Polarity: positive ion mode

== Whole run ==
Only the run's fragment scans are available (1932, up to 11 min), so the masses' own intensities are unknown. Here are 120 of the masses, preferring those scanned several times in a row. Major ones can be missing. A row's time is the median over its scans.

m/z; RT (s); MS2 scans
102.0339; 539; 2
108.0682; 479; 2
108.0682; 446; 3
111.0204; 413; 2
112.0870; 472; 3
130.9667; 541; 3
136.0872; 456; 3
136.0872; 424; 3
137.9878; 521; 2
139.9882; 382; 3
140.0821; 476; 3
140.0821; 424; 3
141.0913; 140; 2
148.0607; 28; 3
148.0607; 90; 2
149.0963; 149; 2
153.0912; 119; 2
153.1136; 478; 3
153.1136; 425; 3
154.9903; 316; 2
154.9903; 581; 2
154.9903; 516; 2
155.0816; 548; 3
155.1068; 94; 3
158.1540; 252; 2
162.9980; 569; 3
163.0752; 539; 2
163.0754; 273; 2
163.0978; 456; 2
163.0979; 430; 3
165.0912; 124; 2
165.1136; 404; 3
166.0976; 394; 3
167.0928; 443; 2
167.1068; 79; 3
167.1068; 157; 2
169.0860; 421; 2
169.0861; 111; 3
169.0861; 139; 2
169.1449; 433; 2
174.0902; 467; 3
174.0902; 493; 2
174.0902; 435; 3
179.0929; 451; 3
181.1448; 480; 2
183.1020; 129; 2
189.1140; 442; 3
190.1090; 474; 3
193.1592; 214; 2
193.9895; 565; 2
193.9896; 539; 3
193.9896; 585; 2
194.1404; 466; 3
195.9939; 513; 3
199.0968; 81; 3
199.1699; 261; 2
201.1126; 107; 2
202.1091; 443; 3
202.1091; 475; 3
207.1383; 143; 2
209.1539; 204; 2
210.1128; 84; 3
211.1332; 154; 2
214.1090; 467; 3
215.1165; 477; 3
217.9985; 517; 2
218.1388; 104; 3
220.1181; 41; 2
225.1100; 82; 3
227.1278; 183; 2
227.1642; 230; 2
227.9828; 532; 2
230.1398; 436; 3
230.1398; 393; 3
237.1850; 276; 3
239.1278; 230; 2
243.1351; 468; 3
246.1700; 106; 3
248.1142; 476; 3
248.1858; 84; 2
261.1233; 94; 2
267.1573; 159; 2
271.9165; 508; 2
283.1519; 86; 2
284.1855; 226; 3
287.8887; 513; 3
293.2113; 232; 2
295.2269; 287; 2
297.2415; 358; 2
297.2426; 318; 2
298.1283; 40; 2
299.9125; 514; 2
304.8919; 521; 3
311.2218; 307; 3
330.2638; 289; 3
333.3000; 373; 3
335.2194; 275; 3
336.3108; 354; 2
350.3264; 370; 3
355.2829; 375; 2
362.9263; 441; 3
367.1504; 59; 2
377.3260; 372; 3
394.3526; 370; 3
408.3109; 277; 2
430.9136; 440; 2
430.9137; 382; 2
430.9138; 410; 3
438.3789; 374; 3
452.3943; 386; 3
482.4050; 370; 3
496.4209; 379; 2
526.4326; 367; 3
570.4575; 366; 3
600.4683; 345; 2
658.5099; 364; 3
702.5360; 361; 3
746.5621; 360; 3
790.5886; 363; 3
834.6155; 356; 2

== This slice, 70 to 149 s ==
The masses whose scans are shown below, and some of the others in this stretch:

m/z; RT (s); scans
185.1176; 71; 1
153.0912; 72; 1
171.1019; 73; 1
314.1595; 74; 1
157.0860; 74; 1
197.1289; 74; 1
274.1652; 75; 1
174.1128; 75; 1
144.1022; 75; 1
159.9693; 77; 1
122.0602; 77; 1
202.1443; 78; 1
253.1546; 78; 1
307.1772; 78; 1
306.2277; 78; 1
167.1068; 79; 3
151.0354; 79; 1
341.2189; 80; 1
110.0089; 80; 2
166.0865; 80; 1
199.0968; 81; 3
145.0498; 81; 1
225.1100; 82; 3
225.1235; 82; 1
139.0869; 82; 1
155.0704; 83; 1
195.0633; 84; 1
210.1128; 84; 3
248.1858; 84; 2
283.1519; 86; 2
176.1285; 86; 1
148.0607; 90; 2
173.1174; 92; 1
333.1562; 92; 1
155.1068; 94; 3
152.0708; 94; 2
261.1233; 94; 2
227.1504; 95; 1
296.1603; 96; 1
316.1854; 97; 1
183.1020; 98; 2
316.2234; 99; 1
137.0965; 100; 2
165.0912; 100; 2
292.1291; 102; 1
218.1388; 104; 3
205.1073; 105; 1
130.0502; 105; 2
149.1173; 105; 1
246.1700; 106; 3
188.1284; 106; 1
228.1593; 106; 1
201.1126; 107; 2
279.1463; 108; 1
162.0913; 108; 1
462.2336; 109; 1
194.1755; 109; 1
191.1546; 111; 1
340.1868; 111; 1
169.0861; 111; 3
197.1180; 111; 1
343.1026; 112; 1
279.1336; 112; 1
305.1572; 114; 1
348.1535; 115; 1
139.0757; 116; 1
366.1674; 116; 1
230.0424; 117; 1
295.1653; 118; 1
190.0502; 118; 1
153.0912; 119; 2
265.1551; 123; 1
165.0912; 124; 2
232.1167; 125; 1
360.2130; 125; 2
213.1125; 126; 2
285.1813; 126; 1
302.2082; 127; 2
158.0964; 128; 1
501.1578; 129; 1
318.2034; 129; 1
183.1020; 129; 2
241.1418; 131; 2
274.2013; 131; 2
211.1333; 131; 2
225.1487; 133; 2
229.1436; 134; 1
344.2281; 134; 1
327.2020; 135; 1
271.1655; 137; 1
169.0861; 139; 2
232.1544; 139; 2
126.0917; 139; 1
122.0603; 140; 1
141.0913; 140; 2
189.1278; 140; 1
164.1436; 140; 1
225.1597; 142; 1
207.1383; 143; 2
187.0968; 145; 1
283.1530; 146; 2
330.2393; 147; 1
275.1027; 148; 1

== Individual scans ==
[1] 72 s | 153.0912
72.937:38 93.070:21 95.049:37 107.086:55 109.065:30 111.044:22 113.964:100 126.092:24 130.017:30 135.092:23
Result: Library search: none. No formula scored well. Neutral losses: C3H6 to 111.044, CH2O2 to 107.086, C2H4O2 to 93.070. Small ions: 111.044 C6H7O2+, 109.065 C7H9O+, 107.086 C8H11+, 95.049 C6H7O+, 93.070 C7H9+.

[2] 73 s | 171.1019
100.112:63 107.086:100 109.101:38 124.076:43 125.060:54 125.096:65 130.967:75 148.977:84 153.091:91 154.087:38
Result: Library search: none. No formula scored well. Neutral losses: H2O to 153.091, CH2O2 to 125.096, C2H6O to 125.060, CH2O2 + H2O to 107.086. Small ions: 153.091 C9H13O2+, 125.096 C8H13O+, 125.060 C7H9O2+, 124.076 C7H10NO+, 109.101 C8H13+, 107.086 C8H11+.

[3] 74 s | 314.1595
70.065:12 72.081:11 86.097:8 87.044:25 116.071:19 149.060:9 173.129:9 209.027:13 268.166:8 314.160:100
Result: Best ion formula, uncertain: C15H24NO6+. This ion alone may not settle the call.
Peaks: 314.160: precursor; 149.060: C9H9O2+; 116.071: C5H10NO2+; 87.044: C4H7O2+; 86.097: C5H12N+; 72.081: C4H10N+; 70.065: C4H8N+

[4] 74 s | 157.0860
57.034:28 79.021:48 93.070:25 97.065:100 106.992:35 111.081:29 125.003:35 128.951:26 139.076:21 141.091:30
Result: C8H13O3+; most likely C8H12O3 as [M+H]+. No structure assigned.

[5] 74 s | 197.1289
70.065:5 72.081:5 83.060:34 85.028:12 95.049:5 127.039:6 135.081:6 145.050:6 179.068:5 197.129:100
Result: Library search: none. Formula candidates: C10H17N2O2+ 0.64. Under C10H17N2O2+: assigned ions: 135.081 C9H11O+, 95.049 C6H7O+, 85.028 C4H5O2+, 83.060 C4H7N2+, 72.081 C4H10N+, 70.065 C4H8N+.

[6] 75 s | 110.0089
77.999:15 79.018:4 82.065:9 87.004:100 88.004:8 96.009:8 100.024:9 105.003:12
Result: Likely magnesium adduct ion: MgC3H4NO2+.

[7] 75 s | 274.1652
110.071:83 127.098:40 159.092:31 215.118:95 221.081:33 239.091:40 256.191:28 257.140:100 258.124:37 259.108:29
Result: Best ion formula, uncertain: C13H24NO5+.

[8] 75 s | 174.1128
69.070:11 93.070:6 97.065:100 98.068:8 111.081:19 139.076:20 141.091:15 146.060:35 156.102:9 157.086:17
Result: Appears at about the same time as scan 4, and together they fit one molecule, C8H12O3, as [M+H]+ there and [M+NH4]+ here. So this ion is probably C8H16NO3+.
Peaks: 157.086: C8H13O3+ loss of NH3; 156.102: C8H14NO2+ loss of H2O; 139.076: C8H11O2+ loss of H2O + NH3; 111.081: C7H11O+ loss of CH5NO2; 97.065: C6H9O+ loss of C2H7NO2; 93.070: C7H9+; 69.070: C5H9+

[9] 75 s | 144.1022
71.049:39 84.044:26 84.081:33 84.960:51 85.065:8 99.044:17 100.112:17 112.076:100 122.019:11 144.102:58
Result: Best ion formula, uncertain: C7H14NO2+.
Peaks: 144.102: precursor; 112.076: C6H10NO+ loss of CH4O; 100.112: C6H14N+ loss of CO2; 99.044: C5H7O2+ loss of C2H7N; 85.065: C5H9O+ loss of C2H5NO; 84.081: C5H10N+ loss of C2H4O2; 84.044: C4H6NO+ loss of C3H8O; 71.049: C4H7O+ loss of C3H7NO

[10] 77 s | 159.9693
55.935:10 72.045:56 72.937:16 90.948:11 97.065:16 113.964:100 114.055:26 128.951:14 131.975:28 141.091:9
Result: Likely inorganic or metal-containing ion.

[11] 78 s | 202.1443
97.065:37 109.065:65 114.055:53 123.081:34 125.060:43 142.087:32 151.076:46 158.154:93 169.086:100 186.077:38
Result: Best ion formula, uncertain: C10H20NO3+. This spectrum alone may not be enough to confirm it.
Peaks: 158.154: C9H20NO+ loss of CO2; 125.060: C7H9O2+; 123.081: C8H11O+; 109.065: C7H9O+; 97.065: C6H9O+

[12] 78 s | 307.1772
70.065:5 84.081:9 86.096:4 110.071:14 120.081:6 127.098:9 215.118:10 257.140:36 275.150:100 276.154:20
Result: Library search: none. Formula candidates: C15H23N4O3+ 0.09. Neutral losses: CH4O to 275.150. Small ions: 127.098 C5H11N4+, 120.081 C8H10N+, 110.071 C5H8N3+, 84.081 C5H10N+.

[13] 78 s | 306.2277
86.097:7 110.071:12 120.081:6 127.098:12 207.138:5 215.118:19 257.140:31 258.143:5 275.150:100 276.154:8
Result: Best ion formula, uncertain: C15H32NO5+. This ion alone may not settle the call. Some main peaks are unassigned, so the spectrum may be mixed.

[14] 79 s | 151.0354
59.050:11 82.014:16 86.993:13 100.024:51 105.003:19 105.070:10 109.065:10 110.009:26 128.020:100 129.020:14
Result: Likely magnesium adduct ion: MgC5H7N2O2+.

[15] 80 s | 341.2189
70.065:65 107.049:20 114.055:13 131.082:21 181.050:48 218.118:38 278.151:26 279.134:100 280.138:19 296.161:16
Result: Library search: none. No formula scored well. Neutral losses: C2H7N to 296.161. Small ions: 131.082 C5H11N2O2+, 114.055 C5H8NO2+, 107.049 C7H7O+, 70.065 C4H8N+.

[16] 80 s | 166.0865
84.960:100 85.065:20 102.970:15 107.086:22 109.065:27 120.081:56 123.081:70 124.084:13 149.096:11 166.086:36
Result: C9H12NO2+; most likely C9H11NO2 as [M+H]+. No structure assigned.
Structure candidates for C9H11NO2 [M+H]+, most likely first: Phenylalanine, NC(Cc1ccccc1)C(=O)O (0.23); none of these (0.77)
Peaks: 166.086: precursor; 123.081: C8H11O+ loss of HNCO; 120.081: C8H10N+ loss of CH2O2; 109.065: C7H9O+ loss of C2H3NO; 107.086: C8H11+ loss of CHNO2; 85.065: C5H9O+ loss of C4H3NO

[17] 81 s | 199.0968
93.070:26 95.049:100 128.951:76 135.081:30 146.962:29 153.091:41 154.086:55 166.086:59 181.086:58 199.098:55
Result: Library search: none. No formula scored well. Neutral losses: H2O to 181.086, CH2O2 to 153.091, CH2O2 + H2O to 135.081. Small ions: 154.086 C8H12NO2+, 153.091 C9H13O2+, 135.081 C9H11O+, 95.049 C6H7O+, 93.070 C7H9+.

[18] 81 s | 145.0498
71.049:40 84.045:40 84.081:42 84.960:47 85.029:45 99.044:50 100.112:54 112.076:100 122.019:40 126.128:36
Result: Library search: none. No formula scored well. Neutral losses: CH2O2 to 99.044, C2H4O2 to 85.029, C2H2O3 to 71.049. Small ions: 99.044 C5H7O2+, 85.029 C4H5O2+, 84.045 C4H6NO+, 71.049 C4H7O+.

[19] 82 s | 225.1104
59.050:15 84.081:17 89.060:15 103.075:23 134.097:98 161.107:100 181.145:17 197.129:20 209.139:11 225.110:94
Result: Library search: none. No formula scored well. Small ions: 161.107 C10H13N2+, 134.097 C9H12N+, 103.075 C5H11O2+, 89.060 C4H9O2+, 84.081 C5H10N+, 59.050 C3H7O+.

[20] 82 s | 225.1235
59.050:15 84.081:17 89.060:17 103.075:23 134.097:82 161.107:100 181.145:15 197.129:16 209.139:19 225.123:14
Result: C11H17N2O3+; most likely C11H16N2O3 as [M+H]+. No structure assigned.
Peaks: 225.123: precursor; 197.129: C10H17N2O2+ loss of CO; 161.107: C10H13N2+ loss of CH2O2 + H2O; 134.097: C9H12N+ loss of C2H5NO3; 103.075: C5H11O2+; 84.081: C5H10N+; 59.050: C3H7O+

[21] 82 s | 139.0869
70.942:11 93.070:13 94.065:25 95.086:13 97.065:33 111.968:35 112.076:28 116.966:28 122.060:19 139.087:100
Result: Best ion formula, uncertain: C7H11N2O+.

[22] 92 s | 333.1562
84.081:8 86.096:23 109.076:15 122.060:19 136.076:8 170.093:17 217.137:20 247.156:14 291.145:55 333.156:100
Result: Best ion formula, uncertain: C16H21N4O4+. This ion alone may not settle the call.
Peaks: 333.156: precursor; 291.145: C14H19N4O3+ loss of C2H2O; 247.156: C13H19N4O+ loss of C3H2O3; 170.093: C7H12N3O2+; 136.076: C8H10NO+; 122.060: C7H8NO+; 109.076: C6H9N2+; 86.096: C5H12N+; 84.081: C5H10N+

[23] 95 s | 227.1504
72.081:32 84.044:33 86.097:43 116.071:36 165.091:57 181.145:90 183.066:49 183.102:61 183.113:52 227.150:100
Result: Best ion formula, uncertain: C10H19N4O2+. This spectrum alone may not be enough to confirm it.
Peaks: 227.150: precursor; 183.113: C9H15N2O2+ loss of CH4N2; 181.145: C9H17N4+ loss of CH2O2; 116.071: C5H10NO2+; 86.097: C5H12N+; 84.044: C4H6NO+; 72.081: C4H10N+

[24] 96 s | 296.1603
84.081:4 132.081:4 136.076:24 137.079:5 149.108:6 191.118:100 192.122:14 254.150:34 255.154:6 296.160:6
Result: Best ion formula, uncertain: C14H22N3O4+.
Structure candidates for C14H18N2O4 [M+NH4]+, most likely first: 2-(2-acetamidopropanoylamino)-3-phenylpropanoic acid, CC(=O)NC(C)C(=O)NC(Cc1ccccc1)C(=O)O (0.15); none of these (0.85)
Peaks: 296.160: precursor; 254.150: C12H20N3O3+ loss of C2H2O; 191.118: C11H15N2O+; 149.108: C9H13N2+; 136.076: C8H10NO+; 132.081: C9H10N+; 84.081: C5H10N+

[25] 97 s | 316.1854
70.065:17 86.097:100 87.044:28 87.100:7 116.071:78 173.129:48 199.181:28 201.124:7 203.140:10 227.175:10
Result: C14H26N3O5+; most likely C14H25N3O5 as [M+H]+. No structure assigned. Class: Carboxylic acids and derivatives.
Structure candidates for C14H25N3O5 [M+H]+, most likely first: Ser-Ile-Pro, CCC(C)C(NC(=O)C(N)CO)C(=O)N1CCCC1C(=O)O (0.17); Ser-Leu-Pro, CC(C)CC(NC(=O)C(N)CO)C(=O)N1CCCC1C(=O)O (0.05); Ile-Ser-Pro, CCC(C)C(N)C(=O)NC(CO)C(=O)N1CCCC1C(=O)O (0.05); none of these (0.73)
Peaks: 227.175: C12H23N2O2+ loss of C2H3NO3; 203.140: C9H19N2O3+; 201.124: C9H17N2O3+; 199.181: C11H23N2O+; 173.129: C8H17N2O2+; 116.071: C5H10NO2+; 87.044: C4H7O2+; 86.097: C5H12N+; 70.065: C4H8N+

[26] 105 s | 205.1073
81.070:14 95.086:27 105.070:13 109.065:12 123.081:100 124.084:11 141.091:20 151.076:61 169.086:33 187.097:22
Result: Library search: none. No formula scored well. Neutral losses: H2O to 187.097, 2 H2O to 169.086, 3 H2O to 151.076, CH2O2 + H2O to 141.091. Small ions: 141.091 C8H13O2+, 95.086 C7H11+, 81.070 C6H9+.

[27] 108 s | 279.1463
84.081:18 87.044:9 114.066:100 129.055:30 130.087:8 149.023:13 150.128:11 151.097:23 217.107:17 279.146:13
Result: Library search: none. No formula scored well. Small ions: 150.128 C10H16N+, 130.087 C6H12NO2+, 129.055 C6H9O3+, 114.066 C4H8N3O+, 87.044 C4H7O2+, 84.081 C5H10N+.

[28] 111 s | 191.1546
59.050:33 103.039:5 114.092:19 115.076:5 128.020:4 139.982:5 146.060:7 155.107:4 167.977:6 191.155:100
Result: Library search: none. No formula scored well.

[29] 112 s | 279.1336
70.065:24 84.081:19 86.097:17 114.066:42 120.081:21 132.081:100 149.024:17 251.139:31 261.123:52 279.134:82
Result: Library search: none. No formula scored well. Neutral losses: H2O to 261.123, CO to 251.139. Small ions: 132.081 C9H10N+, 120.081 C8H10N+, 114.066 C4H8N3O+, 86.097 C5H12N+, 84.081 C5H10N+, 70.065 C4H8N+.

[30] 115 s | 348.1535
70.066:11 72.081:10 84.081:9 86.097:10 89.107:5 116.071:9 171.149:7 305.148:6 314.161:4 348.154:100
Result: C15H23N3NaO5+; most likely C15H23N3O5 as [M+Na]+. No structure assigned. This ion alone may not settle the call.
Peaks: 348.154: precursor; 305.148: C14H22N2NaO4+ loss of HNCO; 171.149: C9H19N2O+; 116.071: C5H10NO2+; 89.107: C4H13N2+; 86.097: C5H12N+; 84.081: C5H10N+; 72.081: C4H10N+; 70.066: C4H8N+

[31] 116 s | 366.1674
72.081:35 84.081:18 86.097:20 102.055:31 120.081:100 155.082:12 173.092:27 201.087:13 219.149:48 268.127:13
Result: [M+H]+ of C17H23N3O6; a weak lead is Glu-Ala-Phe, CC(NC(=O)C(N)CCC(=O)O)C(=O)NC(Cc1ccccc1)C(=O)O or something close to it.
Structure candidates for C17H23N3O6 [M+H]+, most likely first: Glu-Ala-Phe, CC(NC(=O)C(N)CCC(=O)O)C(=O)NC(Cc1ccccc1)C(=O)O (0.42); none of these (0.58)
Peaks: 219.149: C13H19N2O+; 201.087: C8H13N2O4+; 173.092: C7H13N2O3+; 155.082: C7H11N2O2+; 120.081: C8H10N+; 102.055: C4H8NO2+; 86.097: C5H12N+; 84.081: C5H10N+; 72.081: C4H10N+

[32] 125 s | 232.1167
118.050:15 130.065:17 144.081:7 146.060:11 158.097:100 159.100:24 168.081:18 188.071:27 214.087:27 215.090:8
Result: [M+H]+ of C13H14N2O2; a weak lead is Tetrahydroharman-3-carboxylic acid, CC1NC(C(=O)O)Cc2c1[nH]c1ccccc21 or something close to it. What was isolated is the M+1 isotope of that ion.

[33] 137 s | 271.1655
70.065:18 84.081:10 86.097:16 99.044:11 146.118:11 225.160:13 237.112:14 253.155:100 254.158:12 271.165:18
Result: Best ion formula, uncertain: C13H23N2O4+.
Peaks: 271.165: precursor; 253.155: C13H21N2O3+ loss of H2O; 225.160: C12H21N2O2+ loss of CH2O2; 146.118: C7H16NO2+; 99.044: C5H7O2+; 86.097: C5H12N+; 84.081: C5H10N+; 70.065: C4H8N+

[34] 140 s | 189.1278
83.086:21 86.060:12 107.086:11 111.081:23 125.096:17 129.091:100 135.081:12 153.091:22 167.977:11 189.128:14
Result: Ion formula C13H17O+; adduct and structure open. A better scan would help confirm this. Some main peaks are unassigned, so the spectrum may be mixed.

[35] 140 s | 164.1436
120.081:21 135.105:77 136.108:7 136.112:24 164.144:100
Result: C11H18N+; most likely C11H17N as [M+H]+. No structure assigned. Class: Benzene and substituted derivatives.
Structure candidates for C11H17N [M+H]+, most likely first: N,N-diethyl-3-methylaniline, CCN(CC)c1cccc(C)c1 (0.48); N,N-diethyl-4-methylaniline, CCN(CC)c1ccc(C)cc1 (0.04); none of these (0.48)
Peaks: 164.144: precursor; 136.112: C9H14N+ loss of C2H4; 135.105: C9H13N+•; 120.081: C8H10N+ loss of C3H8

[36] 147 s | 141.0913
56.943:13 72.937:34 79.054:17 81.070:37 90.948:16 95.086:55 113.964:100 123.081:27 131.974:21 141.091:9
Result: Ion formula C8H13O2+; adduct and structure open. Some main peaks are unassigned, so the spectrum may be mixed.

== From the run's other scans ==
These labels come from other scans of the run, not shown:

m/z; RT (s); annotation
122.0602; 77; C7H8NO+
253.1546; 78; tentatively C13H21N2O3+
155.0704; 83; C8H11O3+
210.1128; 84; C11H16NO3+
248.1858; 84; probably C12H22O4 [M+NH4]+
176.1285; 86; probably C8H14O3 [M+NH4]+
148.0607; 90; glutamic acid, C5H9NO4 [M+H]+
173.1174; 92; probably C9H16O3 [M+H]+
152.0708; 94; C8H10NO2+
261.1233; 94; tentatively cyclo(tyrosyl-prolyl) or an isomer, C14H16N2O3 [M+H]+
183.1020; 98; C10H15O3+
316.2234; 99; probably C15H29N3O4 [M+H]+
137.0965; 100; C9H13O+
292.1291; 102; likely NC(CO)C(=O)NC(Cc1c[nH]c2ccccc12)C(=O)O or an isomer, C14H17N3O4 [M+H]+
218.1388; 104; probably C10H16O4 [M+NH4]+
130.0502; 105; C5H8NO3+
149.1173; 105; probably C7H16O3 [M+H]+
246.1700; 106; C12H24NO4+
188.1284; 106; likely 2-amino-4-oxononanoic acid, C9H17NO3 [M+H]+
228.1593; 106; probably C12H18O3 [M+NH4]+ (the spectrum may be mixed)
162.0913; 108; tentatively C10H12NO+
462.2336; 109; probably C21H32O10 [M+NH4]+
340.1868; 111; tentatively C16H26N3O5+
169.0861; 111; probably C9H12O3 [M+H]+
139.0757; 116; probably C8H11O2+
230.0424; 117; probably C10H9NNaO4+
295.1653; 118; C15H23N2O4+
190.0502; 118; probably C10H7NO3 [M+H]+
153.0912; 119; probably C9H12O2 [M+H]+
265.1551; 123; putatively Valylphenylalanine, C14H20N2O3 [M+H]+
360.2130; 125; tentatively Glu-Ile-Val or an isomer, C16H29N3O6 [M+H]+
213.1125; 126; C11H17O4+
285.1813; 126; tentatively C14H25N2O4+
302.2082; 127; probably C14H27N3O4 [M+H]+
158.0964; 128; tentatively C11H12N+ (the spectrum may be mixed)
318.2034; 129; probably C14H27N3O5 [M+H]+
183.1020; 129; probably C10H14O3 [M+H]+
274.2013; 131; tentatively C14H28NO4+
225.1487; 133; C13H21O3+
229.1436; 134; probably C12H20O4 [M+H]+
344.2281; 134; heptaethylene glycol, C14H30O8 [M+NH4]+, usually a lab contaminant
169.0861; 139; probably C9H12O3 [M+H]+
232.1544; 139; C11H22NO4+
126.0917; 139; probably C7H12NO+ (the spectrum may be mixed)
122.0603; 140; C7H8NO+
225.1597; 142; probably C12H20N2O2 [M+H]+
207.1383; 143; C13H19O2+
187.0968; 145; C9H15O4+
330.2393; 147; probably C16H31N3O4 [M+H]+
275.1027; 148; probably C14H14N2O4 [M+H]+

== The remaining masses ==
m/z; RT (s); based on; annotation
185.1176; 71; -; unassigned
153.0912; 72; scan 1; unassigned
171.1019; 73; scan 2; unassigned
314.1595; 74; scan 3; tentatively C15H24NO6+
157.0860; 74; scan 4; probably C8H12O3 [M+H]+
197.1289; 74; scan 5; unassigned
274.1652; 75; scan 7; tentatively C13H24NO5+
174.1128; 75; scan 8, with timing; probably [M+NH4]+ of the molecule that gives 157.0860 (C8H12O3)
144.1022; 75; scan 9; tentatively C7H14NO2+
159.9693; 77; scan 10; probably an inorganic or metal-containing ion
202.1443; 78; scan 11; tentatively C10H20NO3+
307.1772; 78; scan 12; unassigned
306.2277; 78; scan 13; tentatively C15H32NO5+ (the spectrum may be mixed)
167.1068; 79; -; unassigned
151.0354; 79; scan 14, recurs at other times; probably a magnesium adduct ion (perhaps background, or a peak's tail)
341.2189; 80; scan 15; unassigned
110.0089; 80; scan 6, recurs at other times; probably a magnesium adduct ion (perhaps background, or a peak's tail)
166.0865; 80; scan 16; probably C9H11NO2 [M+H]+
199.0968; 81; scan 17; unassigned
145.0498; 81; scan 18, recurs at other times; unassigned (perhaps background, or a peak's tail)
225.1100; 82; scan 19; unassigned
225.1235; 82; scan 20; probably C11H16N2O3 [M+H]+
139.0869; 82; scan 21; tentatively C7H11N2O+
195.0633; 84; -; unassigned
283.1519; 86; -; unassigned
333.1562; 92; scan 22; tentatively C16H21N4O4+
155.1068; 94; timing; probably [M+H-H2O]+ of the molecule that gives 173.1174 (C9H16O3)
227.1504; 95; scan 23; tentatively C10H19N4O2+
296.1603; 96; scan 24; tentatively C14H22N3O4+
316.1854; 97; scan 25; probably C14H25N3O5 [M+H]+
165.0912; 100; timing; probably [M+H-2H2O]+ of the molecule that gives 218.1388 (C10H16O4)
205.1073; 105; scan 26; unassigned
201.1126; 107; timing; probably [M+H]+ of the molecule that gives 218.1388 (C10H16O4)
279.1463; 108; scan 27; unassigned
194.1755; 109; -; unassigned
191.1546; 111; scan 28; unassigned
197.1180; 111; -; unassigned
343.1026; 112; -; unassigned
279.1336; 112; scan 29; unassigned
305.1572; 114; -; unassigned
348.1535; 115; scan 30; probably C15H23N3O5 [M+Na]+
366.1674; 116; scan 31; tentatively Glu-Ala-Phe or an isomer, C17H23N3O6 [M+H]+
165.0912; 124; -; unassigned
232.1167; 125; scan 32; perhaps an isotope peak of C13H15N2O2+
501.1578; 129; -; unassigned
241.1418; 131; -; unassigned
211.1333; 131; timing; probably [M+H-H2O]+ of the molecule that gives 229.1436 (C12H20O4)
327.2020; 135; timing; probably [M+H]+ of the molecule that gives 344.2281 (heptaethylene glycol), usually a lab contaminant
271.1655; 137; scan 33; tentatively C13H23N2O4+
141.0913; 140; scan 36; probably C8H13O2+ (the spectrum may be mixed)
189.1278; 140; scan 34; probably C13H17O+ (the spectrum may be mixed)
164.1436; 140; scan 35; probably C11H17N [M+H]+
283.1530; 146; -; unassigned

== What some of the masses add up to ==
- At 74 s, 2 masses probably come from one molecule, C8H12O3: 157.0860 [M+H]+ and 174.1128 [M+NH4]+.
- At 92 s, 2 masses probably come from one molecule, C9H16O3: 173.1174 [M+H]+ and 155.1068 [M+H-H2O]+.
- At 104 s, 3 masses probably come from one molecule, C10H16O4: 218.1388 [M+NH4]+, 201.1126 [M+H]+ and 165.0912 [M+H-2H2O]+.
- At 134 s, 2 masses probably come from one molecule, C12H20O4: 229.1436 [M+H]+ and 211.1333 [M+H-H2O]+.
- At 134 s, 2 masses probably come from one molecule, heptaethylene glycol (C14H30O8), usually a lab contaminant: 344.2281 [M+NH4]+ and 327.2020 [M+H]+.